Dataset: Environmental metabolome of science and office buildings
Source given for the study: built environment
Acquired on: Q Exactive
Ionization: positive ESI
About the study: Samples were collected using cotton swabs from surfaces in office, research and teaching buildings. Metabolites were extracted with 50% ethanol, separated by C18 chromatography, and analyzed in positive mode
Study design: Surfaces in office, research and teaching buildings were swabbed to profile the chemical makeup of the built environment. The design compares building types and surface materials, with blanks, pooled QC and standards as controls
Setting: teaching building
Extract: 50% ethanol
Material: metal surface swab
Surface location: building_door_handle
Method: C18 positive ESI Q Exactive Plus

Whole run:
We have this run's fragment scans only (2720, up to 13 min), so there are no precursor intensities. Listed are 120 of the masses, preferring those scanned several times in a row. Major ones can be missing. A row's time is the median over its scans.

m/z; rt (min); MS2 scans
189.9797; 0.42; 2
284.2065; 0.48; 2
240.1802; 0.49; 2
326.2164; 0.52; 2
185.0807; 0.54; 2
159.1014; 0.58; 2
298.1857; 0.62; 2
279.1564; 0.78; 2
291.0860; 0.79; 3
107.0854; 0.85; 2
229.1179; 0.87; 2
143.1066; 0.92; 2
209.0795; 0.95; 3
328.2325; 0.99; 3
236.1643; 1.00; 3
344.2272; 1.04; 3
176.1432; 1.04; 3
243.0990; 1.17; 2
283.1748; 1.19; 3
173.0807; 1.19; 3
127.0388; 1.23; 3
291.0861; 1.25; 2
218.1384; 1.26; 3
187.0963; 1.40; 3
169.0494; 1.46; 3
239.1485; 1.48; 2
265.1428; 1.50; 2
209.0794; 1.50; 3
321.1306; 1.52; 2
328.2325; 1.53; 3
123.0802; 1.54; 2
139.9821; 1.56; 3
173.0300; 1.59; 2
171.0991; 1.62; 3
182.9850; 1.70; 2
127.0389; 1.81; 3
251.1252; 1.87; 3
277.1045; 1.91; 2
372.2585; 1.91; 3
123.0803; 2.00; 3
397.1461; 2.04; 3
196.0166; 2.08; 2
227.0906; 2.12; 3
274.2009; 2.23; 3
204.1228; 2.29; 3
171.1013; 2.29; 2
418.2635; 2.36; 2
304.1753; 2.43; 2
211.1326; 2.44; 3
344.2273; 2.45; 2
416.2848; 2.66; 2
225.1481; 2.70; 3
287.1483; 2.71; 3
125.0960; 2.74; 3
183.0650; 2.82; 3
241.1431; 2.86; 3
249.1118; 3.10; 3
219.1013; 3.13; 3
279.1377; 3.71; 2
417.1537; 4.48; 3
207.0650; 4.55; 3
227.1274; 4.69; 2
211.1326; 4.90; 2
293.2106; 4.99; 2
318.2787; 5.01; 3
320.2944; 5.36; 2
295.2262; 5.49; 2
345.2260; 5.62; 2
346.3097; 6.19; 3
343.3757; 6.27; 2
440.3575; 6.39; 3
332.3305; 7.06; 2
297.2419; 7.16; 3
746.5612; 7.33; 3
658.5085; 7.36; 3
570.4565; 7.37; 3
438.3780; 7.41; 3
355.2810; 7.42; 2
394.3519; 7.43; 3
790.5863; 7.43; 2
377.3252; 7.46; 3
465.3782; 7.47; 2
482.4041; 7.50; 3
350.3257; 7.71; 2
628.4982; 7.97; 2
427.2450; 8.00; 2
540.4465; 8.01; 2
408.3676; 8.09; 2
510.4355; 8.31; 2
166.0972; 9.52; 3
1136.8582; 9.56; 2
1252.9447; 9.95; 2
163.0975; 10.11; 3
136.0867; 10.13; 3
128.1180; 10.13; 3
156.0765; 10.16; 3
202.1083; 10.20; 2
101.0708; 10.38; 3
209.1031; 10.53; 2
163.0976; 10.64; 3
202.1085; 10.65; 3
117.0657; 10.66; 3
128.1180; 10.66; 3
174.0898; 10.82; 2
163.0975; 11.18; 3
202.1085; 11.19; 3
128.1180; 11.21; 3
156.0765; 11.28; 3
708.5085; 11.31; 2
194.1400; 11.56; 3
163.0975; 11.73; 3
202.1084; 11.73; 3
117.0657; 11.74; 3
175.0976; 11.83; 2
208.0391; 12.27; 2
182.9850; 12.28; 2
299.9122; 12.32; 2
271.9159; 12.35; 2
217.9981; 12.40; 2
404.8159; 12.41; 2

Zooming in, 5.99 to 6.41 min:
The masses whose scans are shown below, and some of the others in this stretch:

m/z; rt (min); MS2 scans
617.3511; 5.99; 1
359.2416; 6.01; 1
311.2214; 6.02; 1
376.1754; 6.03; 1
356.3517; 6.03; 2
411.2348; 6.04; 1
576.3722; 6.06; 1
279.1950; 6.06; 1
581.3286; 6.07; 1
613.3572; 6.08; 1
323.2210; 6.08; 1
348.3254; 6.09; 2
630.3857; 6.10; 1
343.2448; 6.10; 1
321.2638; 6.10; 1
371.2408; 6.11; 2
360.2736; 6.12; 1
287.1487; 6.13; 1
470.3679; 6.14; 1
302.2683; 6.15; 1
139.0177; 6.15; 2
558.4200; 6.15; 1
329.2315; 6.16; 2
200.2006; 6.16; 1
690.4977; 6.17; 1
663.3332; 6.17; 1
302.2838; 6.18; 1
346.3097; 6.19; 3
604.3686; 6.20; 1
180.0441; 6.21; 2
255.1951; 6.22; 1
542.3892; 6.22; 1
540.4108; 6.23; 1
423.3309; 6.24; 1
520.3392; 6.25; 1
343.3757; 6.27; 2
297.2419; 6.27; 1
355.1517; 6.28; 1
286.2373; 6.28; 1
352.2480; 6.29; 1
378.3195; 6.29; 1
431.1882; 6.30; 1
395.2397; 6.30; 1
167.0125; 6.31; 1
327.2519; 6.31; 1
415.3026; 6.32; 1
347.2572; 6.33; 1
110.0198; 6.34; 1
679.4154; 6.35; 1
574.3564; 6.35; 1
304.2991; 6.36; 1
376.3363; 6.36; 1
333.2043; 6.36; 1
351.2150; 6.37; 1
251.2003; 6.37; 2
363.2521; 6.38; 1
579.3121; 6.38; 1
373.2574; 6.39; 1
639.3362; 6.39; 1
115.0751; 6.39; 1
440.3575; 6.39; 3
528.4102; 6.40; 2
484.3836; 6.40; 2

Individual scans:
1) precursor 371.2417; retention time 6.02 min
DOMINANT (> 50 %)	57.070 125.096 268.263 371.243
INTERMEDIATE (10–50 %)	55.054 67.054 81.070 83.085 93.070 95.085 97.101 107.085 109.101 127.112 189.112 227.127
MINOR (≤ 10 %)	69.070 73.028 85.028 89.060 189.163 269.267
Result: Tentative composition C20H35O6+. Estimated probability 0.77.
Peak formulas, by exact mass:
- 371.243 C20H35O6+ (precursor)
- 227.127 C12H19O4+
- 189.163 C14H21+
- 189.112 C9H17O4+
- 127.112 C8H15O+
- 125.096 C8H13O+
- 109.101 C8H13+
- 107.085 C8H11+
- 97.101 C7H13+
- 95.085 C7H11+
- 93.070 C7H9+
- 89.060 C4H9O2+
- 85.028 C4H5O2+
- 83.085 C6H11+
- 81.070 C6H9+
- 73.028 C3H5O2+
- 69.070 C5H9+
- 67.054 C5H7+
- 57.070 C4H9+
- 55.054 C4H7+

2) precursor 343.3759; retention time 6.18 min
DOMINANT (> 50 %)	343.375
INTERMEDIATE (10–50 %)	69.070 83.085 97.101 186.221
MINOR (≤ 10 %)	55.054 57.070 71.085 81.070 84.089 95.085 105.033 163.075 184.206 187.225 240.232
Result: Tentative composition C22H48NO+. What was isolated is the M+1 isotope of that ion. Estimated probability 0.87.

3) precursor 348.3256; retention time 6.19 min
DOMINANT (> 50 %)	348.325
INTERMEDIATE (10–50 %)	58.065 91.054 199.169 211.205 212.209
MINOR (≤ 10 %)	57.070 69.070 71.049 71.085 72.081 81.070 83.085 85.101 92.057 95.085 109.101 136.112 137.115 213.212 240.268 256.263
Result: Ion formula C23H42NO+; adduct and structure open. Estimated probability 0.95. Class: Benzene and substituted derivatives. This scan alone may not settle the call.
Peak formulas, by exact mass:
- 348.325 C23H42NO+ (precursor)
- 256.263 C16H34NO+ (C7H8 lost)
- 240.268 C16H34N+
- 211.205 C14H27O+
- 136.112 C9H14N+
- 109.101 C8H13+
- 95.085 C7H11+
- 91.054 C7H7+
- 81.070 C6H9+
- 72.081 C4H10N+
- 71.085 C5H11+
- 71.049 C4H7O+
- 69.070 C5H9+
- 58.065 C3H8N+
- 57.070 C4H9+

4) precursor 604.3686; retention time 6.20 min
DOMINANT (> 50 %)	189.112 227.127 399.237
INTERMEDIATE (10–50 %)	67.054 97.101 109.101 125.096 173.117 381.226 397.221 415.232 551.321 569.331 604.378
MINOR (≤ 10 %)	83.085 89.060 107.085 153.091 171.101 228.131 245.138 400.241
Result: Tentative composition C30H54NO11+.
Peak formulas, by exact mass:
- 569.331 C30H49O10+ (H2O + NH3 lost)
- 551.321 C30H47O9+ (2 H2O + NH3 lost)
- 415.232 C21H35O8+
- 399.237 C21H35O7+
- 397.221 C21H33O7+
- 381.226 C21H33O6+
- 245.138 C12H21O5+
- 227.127 C12H19O4+
- 189.112 C9H17O4+
- 173.117 C9H17O3+
- 171.101 C9H15O3+
- 153.091 C9H13O2+
- 125.096 C8H13O+
- 109.101 C8H13+
- 107.085 C8H11+
- 97.101 C7H13+
- 89.060 C4H9O2+
- 83.085 C6H11+
- 67.054 C5H7+

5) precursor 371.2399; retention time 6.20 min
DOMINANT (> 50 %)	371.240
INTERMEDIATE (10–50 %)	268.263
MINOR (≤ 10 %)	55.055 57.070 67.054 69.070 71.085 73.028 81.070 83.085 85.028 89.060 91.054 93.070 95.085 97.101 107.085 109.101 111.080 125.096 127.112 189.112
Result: Likely formula C18H36O6 ([M+Na]+, ion C18H36NaO6+). This scan alone may not settle the call. Estimated probability 0.75.
Peak formulas, by exact mass:
- 371.240 C18H36NaO6+ (precursor)
- 189.112 C9H17O4+
- 127.112 C8H15O+
- 125.096 C8H13O+
- 111.080 C7H11O+
- 109.101 C8H13+
- 107.085 C8H11+
- 97.101 C7H13+
- 95.085 C7H11+
- 93.070 C7H9+
- 91.054 C7H7+
- 89.060 C4H9O2+
- 85.028 C4H5O2+
- 83.085 C6H11+
- 81.070 C6H9+
- 73.028 C3H5O2+
- 71.085 C5H11+
- 69.070 C5H9+
- 67.054 C5H7+
- 57.070 C4H9+
- 55.055 C4H7+

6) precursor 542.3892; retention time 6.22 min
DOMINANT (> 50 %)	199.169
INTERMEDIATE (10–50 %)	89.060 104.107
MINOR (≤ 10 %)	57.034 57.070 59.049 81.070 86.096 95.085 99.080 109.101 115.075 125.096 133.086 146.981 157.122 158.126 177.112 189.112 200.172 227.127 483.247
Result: [M+NH4]+ of C26H52O10; best candidate, uncertain: CCCCCCCCCC(=O)OCCOCCOCCOCCOCCOCCOCCOCCO. Estimated probability 0.69. Class: Fatty Acyls.
Peak formulas, by exact mass:
- 199.169 C12H23O2+
- 133.086 C6H13O3+
- 89.060 C4H9O2+
- 57.034 C3H5O+
Chance of each structure for C26H52O10 [M+NH4]+:
- 0.69 CCCCCCCCCC(=O)OCCOCCOCCOCCOCCOCCOCCOCCO
- 0.31 not listed

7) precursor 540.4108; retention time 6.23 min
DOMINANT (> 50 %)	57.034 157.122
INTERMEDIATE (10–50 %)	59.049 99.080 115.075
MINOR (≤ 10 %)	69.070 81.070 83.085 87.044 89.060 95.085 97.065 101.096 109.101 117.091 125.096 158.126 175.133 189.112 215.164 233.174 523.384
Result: Likely formula C27H54O9 ([M+NH4]+, ion C27H58NO9+). Estimated probability 0.84. Class: Organooxygen compounds. This scan alone may not settle the call.
Peak formulas, by exact mass:
- 215.164 C12H23O3+
- 175.133 C9H19O3+
- 157.122 C9H17O2+
- 117.091 C6H13O2+
- 115.075 C6H11O2+
- 101.096 C6H13O+
- 99.080 C6H11O+
- 81.070 C6H9+
- 59.049 C3H7O+
- 57.034 C3H5O+
Chance of each structure for C27H54O9 [M+NH4]+:
- 0.16 C=CCOCC(C)OCC(C)OCC(C)OCC(C)OCC(C)OCC(C)OCC(C)OCC(C)O (in silico)
- 0.84 not listed

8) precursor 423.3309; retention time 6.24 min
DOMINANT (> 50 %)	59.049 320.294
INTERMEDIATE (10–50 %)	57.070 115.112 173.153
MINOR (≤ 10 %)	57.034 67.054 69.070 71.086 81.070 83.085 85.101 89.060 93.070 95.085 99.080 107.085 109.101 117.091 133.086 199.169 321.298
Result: Tentative composition C22H47O7+. Another ion of the same compound would help confirm this. Estimated probability 0.79.
Peak formulas, by exact mass:
- 199.169 C12H23O2+
- 173.153 C10H21O2+
- 133.086 C6H13O3+
- 117.091 C6H13O2+
- 115.112 C7H15O+
- 95.085 C7H11+
- 89.060 C4H9O2+
- 81.070 C6H9+
- 71.086 C5H11+
- 59.049 C3H7O+
- 57.070 C4H9+

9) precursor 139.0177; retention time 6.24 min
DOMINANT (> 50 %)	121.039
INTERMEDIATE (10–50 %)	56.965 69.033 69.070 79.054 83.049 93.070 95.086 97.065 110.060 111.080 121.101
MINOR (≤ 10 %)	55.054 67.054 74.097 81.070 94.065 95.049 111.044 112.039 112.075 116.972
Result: By mass alone: 55.054 C4H7+.

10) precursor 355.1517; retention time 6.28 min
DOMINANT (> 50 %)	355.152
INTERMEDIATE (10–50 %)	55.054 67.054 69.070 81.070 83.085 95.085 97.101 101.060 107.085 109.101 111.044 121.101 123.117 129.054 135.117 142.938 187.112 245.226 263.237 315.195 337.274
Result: Tentative composition C19H24NaO5+. Another ion of the same compound would help confirm this. Estimated probability 0.62.
Peak formulas, by exact mass:
- 355.152 C19H24NaO5+ (precursor)
- 187.112 C13H15O+
- 135.117 C10H15+
- 129.054 C6H9O3+
- 123.117 C9H15+
- 121.101 C9H13+
- 111.044 C6H7O2+
- 109.101 C8H13+
- 107.085 C8H11+
- 101.060 C5H9O2+
- 97.101 C7H13+
- 95.085 C7H11+
- 83.085 C6H11+
- 81.070 C6H9+
- 69.070 C5H9+
- 67.054 C5H7+
- 55.054 C4H7+

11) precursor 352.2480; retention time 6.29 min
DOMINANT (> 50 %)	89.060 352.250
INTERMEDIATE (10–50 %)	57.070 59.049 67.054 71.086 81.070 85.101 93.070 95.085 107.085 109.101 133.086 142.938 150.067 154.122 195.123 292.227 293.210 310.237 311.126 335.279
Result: Mass differences fit C2H2O to 310.237, C2H4O2 to 292.227. By mass alone: 154.122 C9H16NO+, 133.086 C6H13O3+, 109.101 C8H13+, 107.085 C8H11+, 95.085 C7H11+, 93.070 C7H9+, 89.060 C4H9O2+, 85.101 C6H13+, 81.070 C6H9+, 71.086 C5H11+, 67.054 C5H7+, 59.049 C3H7O+, 57.070 C4H9+. Commonly read as 133.086 (polyethylene glycol unit), 89.060 (polyethylene glycol unit), though other structures fit.

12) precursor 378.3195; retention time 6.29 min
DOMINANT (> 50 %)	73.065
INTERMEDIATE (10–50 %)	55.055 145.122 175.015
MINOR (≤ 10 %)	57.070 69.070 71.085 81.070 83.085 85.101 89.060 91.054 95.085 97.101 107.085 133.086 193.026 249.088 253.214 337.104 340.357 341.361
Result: Tentative composition C20H44NO5+. Estimated probability 0.77.
Peak formulas, by exact mass:
- 145.122 C8H17O2+
- 95.085 C7H11+
- 85.101 C6H13+
- 83.085 C6H11+
- 81.070 C6H9+
- 73.065 C4H9O+
- 71.085 C5H11+
- 69.070 C5H9+
- 57.070 C4H9+
- 55.055 C4H7+

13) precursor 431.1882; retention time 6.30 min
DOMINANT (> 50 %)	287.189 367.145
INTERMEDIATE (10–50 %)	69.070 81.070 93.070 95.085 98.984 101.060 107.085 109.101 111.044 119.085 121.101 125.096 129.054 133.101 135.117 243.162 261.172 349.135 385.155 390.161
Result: By mass alone: 135.117 C10H15+, 133.101 C10H13+, 129.054 C6H9O3+, 125.096 C8H13O+, 121.101 C9H13+, 119.085 C9H11+, 111.044 C6H7O2+, 109.101 C8H13+, 107.085 C8H11+, 101.060 C5H9O2+, 95.085 C7H11+, 93.070 C7H9+, 81.070 C6H9+, 69.070 C5H9+.

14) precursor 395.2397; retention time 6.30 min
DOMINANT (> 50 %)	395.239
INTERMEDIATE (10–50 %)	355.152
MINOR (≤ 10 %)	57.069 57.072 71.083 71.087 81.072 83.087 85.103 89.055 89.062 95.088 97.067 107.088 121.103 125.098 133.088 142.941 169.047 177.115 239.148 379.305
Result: Tentative composition C20H36NaO6+. This scan alone may not settle the call.

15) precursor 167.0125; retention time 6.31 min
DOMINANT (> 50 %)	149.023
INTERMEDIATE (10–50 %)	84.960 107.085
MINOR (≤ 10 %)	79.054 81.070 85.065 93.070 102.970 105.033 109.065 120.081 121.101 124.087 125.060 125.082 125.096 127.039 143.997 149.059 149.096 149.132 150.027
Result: Likely inorganic or metal-containing ion. This scan alone may not settle the call. Estimated probability 0.78.

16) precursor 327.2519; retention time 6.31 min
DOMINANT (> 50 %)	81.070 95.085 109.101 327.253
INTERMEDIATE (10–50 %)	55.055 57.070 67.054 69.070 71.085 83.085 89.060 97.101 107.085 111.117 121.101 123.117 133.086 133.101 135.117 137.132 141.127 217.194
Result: A weak lead: MG 16:1;O, C19H36O5, [M+H-H2O]+. Estimated probability 0.53.
Peak formulas, by exact mass:
- 327.253 C19H35O4+ (precursor)
- 217.194 C16H25+
- 141.127 C9H17O+
- 137.132 C10H17+
- 135.117 C10H15+
- 133.101 C10H13+
- 123.117 C9H15+
- 121.101 C9H13+
- 111.117 C8H15+
- 109.101 C8H13+
- 107.085 C8H11+
- 97.101 C7H13+
- 95.085 C7H11+
- 83.085 C6H11+
- 81.070 C6H9+
- 71.085 C5H11+
- 69.070 C5H9+
- 67.054 C5H7+
- 57.070 C4H9+
- 55.055 C4H7+

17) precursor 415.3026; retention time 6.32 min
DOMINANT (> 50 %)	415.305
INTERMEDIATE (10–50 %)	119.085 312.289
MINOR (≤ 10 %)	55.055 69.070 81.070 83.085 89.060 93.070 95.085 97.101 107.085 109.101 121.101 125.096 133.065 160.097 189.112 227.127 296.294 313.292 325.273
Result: By mass alone: 160.097 C7H14NO3+, 125.096 C8H13O+, 121.101 C9H13+, 119.085 C9H11+, 109.101 C8H13+, 107.085 C8H11+, 97.101 C7H13+, 95.085 C7H11+, 93.070 C7H9+, 89.060 C4H9O2+, 83.085 C6H11+, 81.070 C6H9+, 69.070 C5H9+, 55.055 C4H7+.

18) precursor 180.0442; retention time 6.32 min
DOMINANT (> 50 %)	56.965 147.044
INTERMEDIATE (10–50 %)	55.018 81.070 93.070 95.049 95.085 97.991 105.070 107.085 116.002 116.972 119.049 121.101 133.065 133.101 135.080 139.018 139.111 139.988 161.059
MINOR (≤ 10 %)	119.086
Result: By mass alone: 105.070 C8H9+, 55.018 C3H3O+.

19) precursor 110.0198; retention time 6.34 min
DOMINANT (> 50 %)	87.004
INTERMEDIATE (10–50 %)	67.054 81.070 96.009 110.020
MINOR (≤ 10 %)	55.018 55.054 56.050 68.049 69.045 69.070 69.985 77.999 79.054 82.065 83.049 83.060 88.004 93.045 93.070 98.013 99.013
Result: Unassigned.

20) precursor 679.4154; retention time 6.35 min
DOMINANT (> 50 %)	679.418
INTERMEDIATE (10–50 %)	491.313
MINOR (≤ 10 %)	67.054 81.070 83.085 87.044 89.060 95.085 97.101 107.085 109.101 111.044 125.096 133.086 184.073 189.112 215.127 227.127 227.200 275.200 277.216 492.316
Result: Candidate ion formulas, none certain: C36H59N2O10+, score 0.30. By mass alone: 133.086 C6H13O3+, 125.096 C8H13O+, 111.044 C6H7O2+, 109.101 C8H13+, 107.085 C8H11+, 97.101 C7H13+, 95.085 C7H11+, 89.060 C4H9O2+, 87.044 C4H7O2+, 83.085 C6H11+, 81.070 C6H9+, 67.054 C5H7+. Commonly read as 133.086 (polyethylene glycol unit), 89.060 (polyethylene glycol unit), though other structures fit.

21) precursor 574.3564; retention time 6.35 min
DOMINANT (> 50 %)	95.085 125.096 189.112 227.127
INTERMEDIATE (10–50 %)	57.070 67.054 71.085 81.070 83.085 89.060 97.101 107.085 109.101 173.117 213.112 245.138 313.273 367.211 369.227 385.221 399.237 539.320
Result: Candidate ion formulas, none certain: C29H52NO10+, score 0.41. Mass differences fit H2O + NH3 to 539.320. By mass alone: 173.117 C9H17O3+, 125.096 C8H13O+, 109.101 C8H13+, 107.085 C8H11+, 97.101 C7H13+, 95.085 C7H11+, 89.060 C4H9O2+, 83.085 C6H11+, 81.070 C6H9+, 71.085 C5H11+, 67.054 C5H7+, 57.070 C4H9+. Commonly read as 89.060 (polyethylene glycol unit), though other structures fit.

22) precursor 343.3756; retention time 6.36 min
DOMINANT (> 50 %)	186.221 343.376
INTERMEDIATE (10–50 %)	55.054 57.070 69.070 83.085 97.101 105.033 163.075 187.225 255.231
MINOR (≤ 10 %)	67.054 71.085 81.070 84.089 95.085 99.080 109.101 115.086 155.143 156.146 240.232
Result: By mass alone: 115.086 C5H11N2O+, 109.101 C8H13+, 97.101 C7H13+, 95.085 C7H11+, 83.085 C6H11+, 81.070 C6H9+, 71.085 C5H11+, 69.070 C5H9+, 67.054 C5H7+, 57.070 C4H9+, 55.054 C4H7+.

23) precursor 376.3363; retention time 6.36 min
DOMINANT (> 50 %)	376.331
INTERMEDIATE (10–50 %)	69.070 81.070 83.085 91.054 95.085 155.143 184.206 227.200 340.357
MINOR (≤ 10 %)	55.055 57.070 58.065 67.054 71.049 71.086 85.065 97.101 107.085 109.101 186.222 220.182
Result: By mass alone: 155.143 C10H19O+, 109.101 C8H13+, 107.085 C8H11+, 97.101 C7H13+, 95.085 C7H11+, 91.054 C7H7+, 85.065 C5H9O+, 83.085 C6H11+, 81.070 C6H9+, 71.086 C5H11+, 71.049 C4H7O+, 69.070 C5H9+, 67.054 C5H7+, 58.065 C3H8N+, 57.070 C4H9+, 55.055 C4H7+. Commonly read as 91.054 (benzyl or tropylium), though other structures fit.

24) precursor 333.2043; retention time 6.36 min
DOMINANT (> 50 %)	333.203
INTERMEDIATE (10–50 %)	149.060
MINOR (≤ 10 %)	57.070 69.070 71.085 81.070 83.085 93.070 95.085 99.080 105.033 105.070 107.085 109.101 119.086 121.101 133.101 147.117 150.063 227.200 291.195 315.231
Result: Candidate ion formulas, none certain: C20H29O4+, score 0.86. Under C20H29O4+: assigned ions: 291.195 C18H27O3+, 149.060 C9H9O2+, 147.117 C11H15+, 133.101 C10H13+, 121.101 C9H13+, 119.086 C9H11+, 109.101 C8H13+, 107.085 C8H11+, 105.070 C8H9+, 105.033 C7H5O+, 99.080 C6H11O+, 95.085 C7H11+, 93.070 C7H9+, 83.085 C6H11+, 81.070 C6H9+, 71.085 C5H11+, 69.070 C5H9+, 57.070 C4H9+.

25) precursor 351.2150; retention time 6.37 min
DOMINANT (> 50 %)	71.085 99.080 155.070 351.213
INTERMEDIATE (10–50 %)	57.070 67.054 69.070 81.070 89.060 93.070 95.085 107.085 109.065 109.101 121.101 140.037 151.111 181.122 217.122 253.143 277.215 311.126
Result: Candidate ion formulas, none certain: C20H31O5+, score 0.83. Under C20H31O5+: fragment formulas: 277.215 C18H29O2+, 253.143 C14H21O4+, 217.122 C14H17O2+, 181.122 C11H17O2+, 155.070 C8H11O3+, 151.111 C10H15O+, 121.101 C9H13+, 109.101 C8H13+, 109.065 C7H9O+, 107.085 C8H11+, 99.080 C6H11O+, 95.085 C7H11+, 93.070 C7H9+, 81.070 C6H9+, 71.085 C5H11+, 69.070 C5H9+, 67.054 C5H7+, 57.070 C4H9+. Mass differences fit C2H2O3 to 277.215.

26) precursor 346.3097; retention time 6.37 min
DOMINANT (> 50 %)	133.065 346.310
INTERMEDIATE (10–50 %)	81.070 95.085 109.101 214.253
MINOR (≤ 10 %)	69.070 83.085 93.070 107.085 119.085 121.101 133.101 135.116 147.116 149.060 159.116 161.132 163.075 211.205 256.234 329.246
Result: Tentative composition C23H40NO+. Estimated probability 0.76.
Peak formulas, by exact mass:
- 346.310 C23H40NO+ (precursor)
- 214.253 C14H32N+
- 211.205 C14H27O+
- 161.132 C12H17+
- 159.116 C12H15+
- 147.116 C11H15+
- 135.116 C10H15+
- 133.101 C10H13+
- 133.065 C9H9O+
- 121.101 C9H13+
- 119.085 C9H11+
- 109.101 C8H13+
- 107.085 C8H11+
- 95.085 C7H11+
- 93.070 C7H9+
- 83.085 C6H11+
- 81.070 C6H9+
- 69.070 C5H9+

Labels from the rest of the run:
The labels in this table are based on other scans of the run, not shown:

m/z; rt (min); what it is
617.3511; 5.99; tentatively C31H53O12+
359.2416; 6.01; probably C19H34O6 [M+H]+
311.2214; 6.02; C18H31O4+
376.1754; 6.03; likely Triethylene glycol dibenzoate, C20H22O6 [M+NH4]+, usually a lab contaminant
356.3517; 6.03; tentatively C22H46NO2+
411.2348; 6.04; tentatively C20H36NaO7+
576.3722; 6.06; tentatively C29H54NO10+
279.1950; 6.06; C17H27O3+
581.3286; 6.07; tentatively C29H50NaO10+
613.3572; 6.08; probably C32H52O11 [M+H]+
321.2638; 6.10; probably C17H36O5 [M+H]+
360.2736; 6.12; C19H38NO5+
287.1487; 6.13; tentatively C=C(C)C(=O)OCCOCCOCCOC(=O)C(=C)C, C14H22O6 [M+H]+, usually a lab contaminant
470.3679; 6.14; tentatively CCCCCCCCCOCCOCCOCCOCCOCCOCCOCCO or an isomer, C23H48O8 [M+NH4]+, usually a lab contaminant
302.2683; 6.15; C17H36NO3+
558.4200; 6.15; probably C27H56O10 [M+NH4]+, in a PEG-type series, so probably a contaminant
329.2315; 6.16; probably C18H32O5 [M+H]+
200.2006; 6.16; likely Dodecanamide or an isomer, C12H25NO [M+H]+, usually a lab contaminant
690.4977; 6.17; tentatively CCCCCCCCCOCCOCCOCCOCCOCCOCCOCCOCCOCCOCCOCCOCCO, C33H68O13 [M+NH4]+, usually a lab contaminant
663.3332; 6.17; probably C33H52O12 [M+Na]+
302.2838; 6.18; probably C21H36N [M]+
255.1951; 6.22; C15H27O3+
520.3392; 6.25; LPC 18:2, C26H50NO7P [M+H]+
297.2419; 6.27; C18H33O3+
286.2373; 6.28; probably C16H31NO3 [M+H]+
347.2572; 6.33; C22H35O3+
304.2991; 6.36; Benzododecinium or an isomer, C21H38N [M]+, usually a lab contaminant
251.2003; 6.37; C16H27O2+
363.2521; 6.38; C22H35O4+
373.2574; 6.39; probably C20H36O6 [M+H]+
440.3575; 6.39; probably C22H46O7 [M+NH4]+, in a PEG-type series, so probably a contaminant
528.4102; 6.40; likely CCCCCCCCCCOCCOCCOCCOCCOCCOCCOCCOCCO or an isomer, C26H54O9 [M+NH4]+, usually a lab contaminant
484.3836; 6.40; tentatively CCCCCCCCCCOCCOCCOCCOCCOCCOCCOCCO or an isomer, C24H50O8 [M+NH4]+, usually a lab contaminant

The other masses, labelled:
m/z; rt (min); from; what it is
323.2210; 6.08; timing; probably [M+H-2H2O]+ of the molecule that gives 359.2416 (C19H34O6)
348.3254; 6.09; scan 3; probably C23H42NO+
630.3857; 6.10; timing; probably [M+NH4]+ of the molecule that gives 613.3572 (C32H52O11)
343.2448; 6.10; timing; probably [M+Na]+ of the molecule that gives 321.2638 (C17H36O5)
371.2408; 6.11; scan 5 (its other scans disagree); probably C18H36O6 [M+Na]+
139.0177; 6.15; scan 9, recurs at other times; no label (perhaps background, or a peak's tail)
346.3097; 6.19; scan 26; tentatively C23H40NO+
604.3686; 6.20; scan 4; tentatively C30H54NO11+
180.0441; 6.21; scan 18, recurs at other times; no label (perhaps background, or a peak's tail)
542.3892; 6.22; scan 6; tentatively CCCCCCCCCC(=O)OCCOCCOCCOCCOCCOCCOCCOCCO, C26H52O10 [M+NH4]+, usually a lab contaminant
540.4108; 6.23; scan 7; probably C27H54O9 [M+NH4]+
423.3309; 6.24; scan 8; tentatively C22H47O7+
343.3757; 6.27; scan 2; perhaps an isotope peak of C22H48NO+
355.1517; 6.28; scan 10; tentatively C19H24NaO5+
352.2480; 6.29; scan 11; no label
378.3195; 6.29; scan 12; tentatively C20H44NO5+
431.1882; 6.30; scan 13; no label
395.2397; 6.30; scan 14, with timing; probably [M+Na]+ of the molecule that gives 373.2574 (C20H36O6)
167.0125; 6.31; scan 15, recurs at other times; probably an inorganic or metal-containing ion (perhaps background, or a peak's tail)
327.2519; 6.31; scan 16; tentatively MG 16:1;O, C19H36O5 [M+H-H2O]+
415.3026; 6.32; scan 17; no label
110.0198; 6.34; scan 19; no label
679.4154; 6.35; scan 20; no label
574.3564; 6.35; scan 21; no label
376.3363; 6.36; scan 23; no label
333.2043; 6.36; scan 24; no label
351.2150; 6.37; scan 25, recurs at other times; no label (perhaps background, or a peak's tail)
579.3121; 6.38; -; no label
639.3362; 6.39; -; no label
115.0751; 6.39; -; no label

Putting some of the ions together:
- At 6.01 min, 2 masses probably come from one molecule, C19H34O6: 359.2416 [M+H]+ and 323.2210 [M+H-2H2O]+.
- At 6.08 min, 2 masses probably come from one molecule, C32H52O11: 613.3572 [M+H]+ and 630.3857 [M+NH4]+.
- At 6.10 min, 2 masses probably come from one molecule, C17H36O5: 321.2638 [M+H]+ and 343.2448 [M+Na]+.
- At 6.39 min, 2 masses probably come from one molecule, C20H36O6: 373.2574 [M+H]+ and 395.2397 [M+Na]+.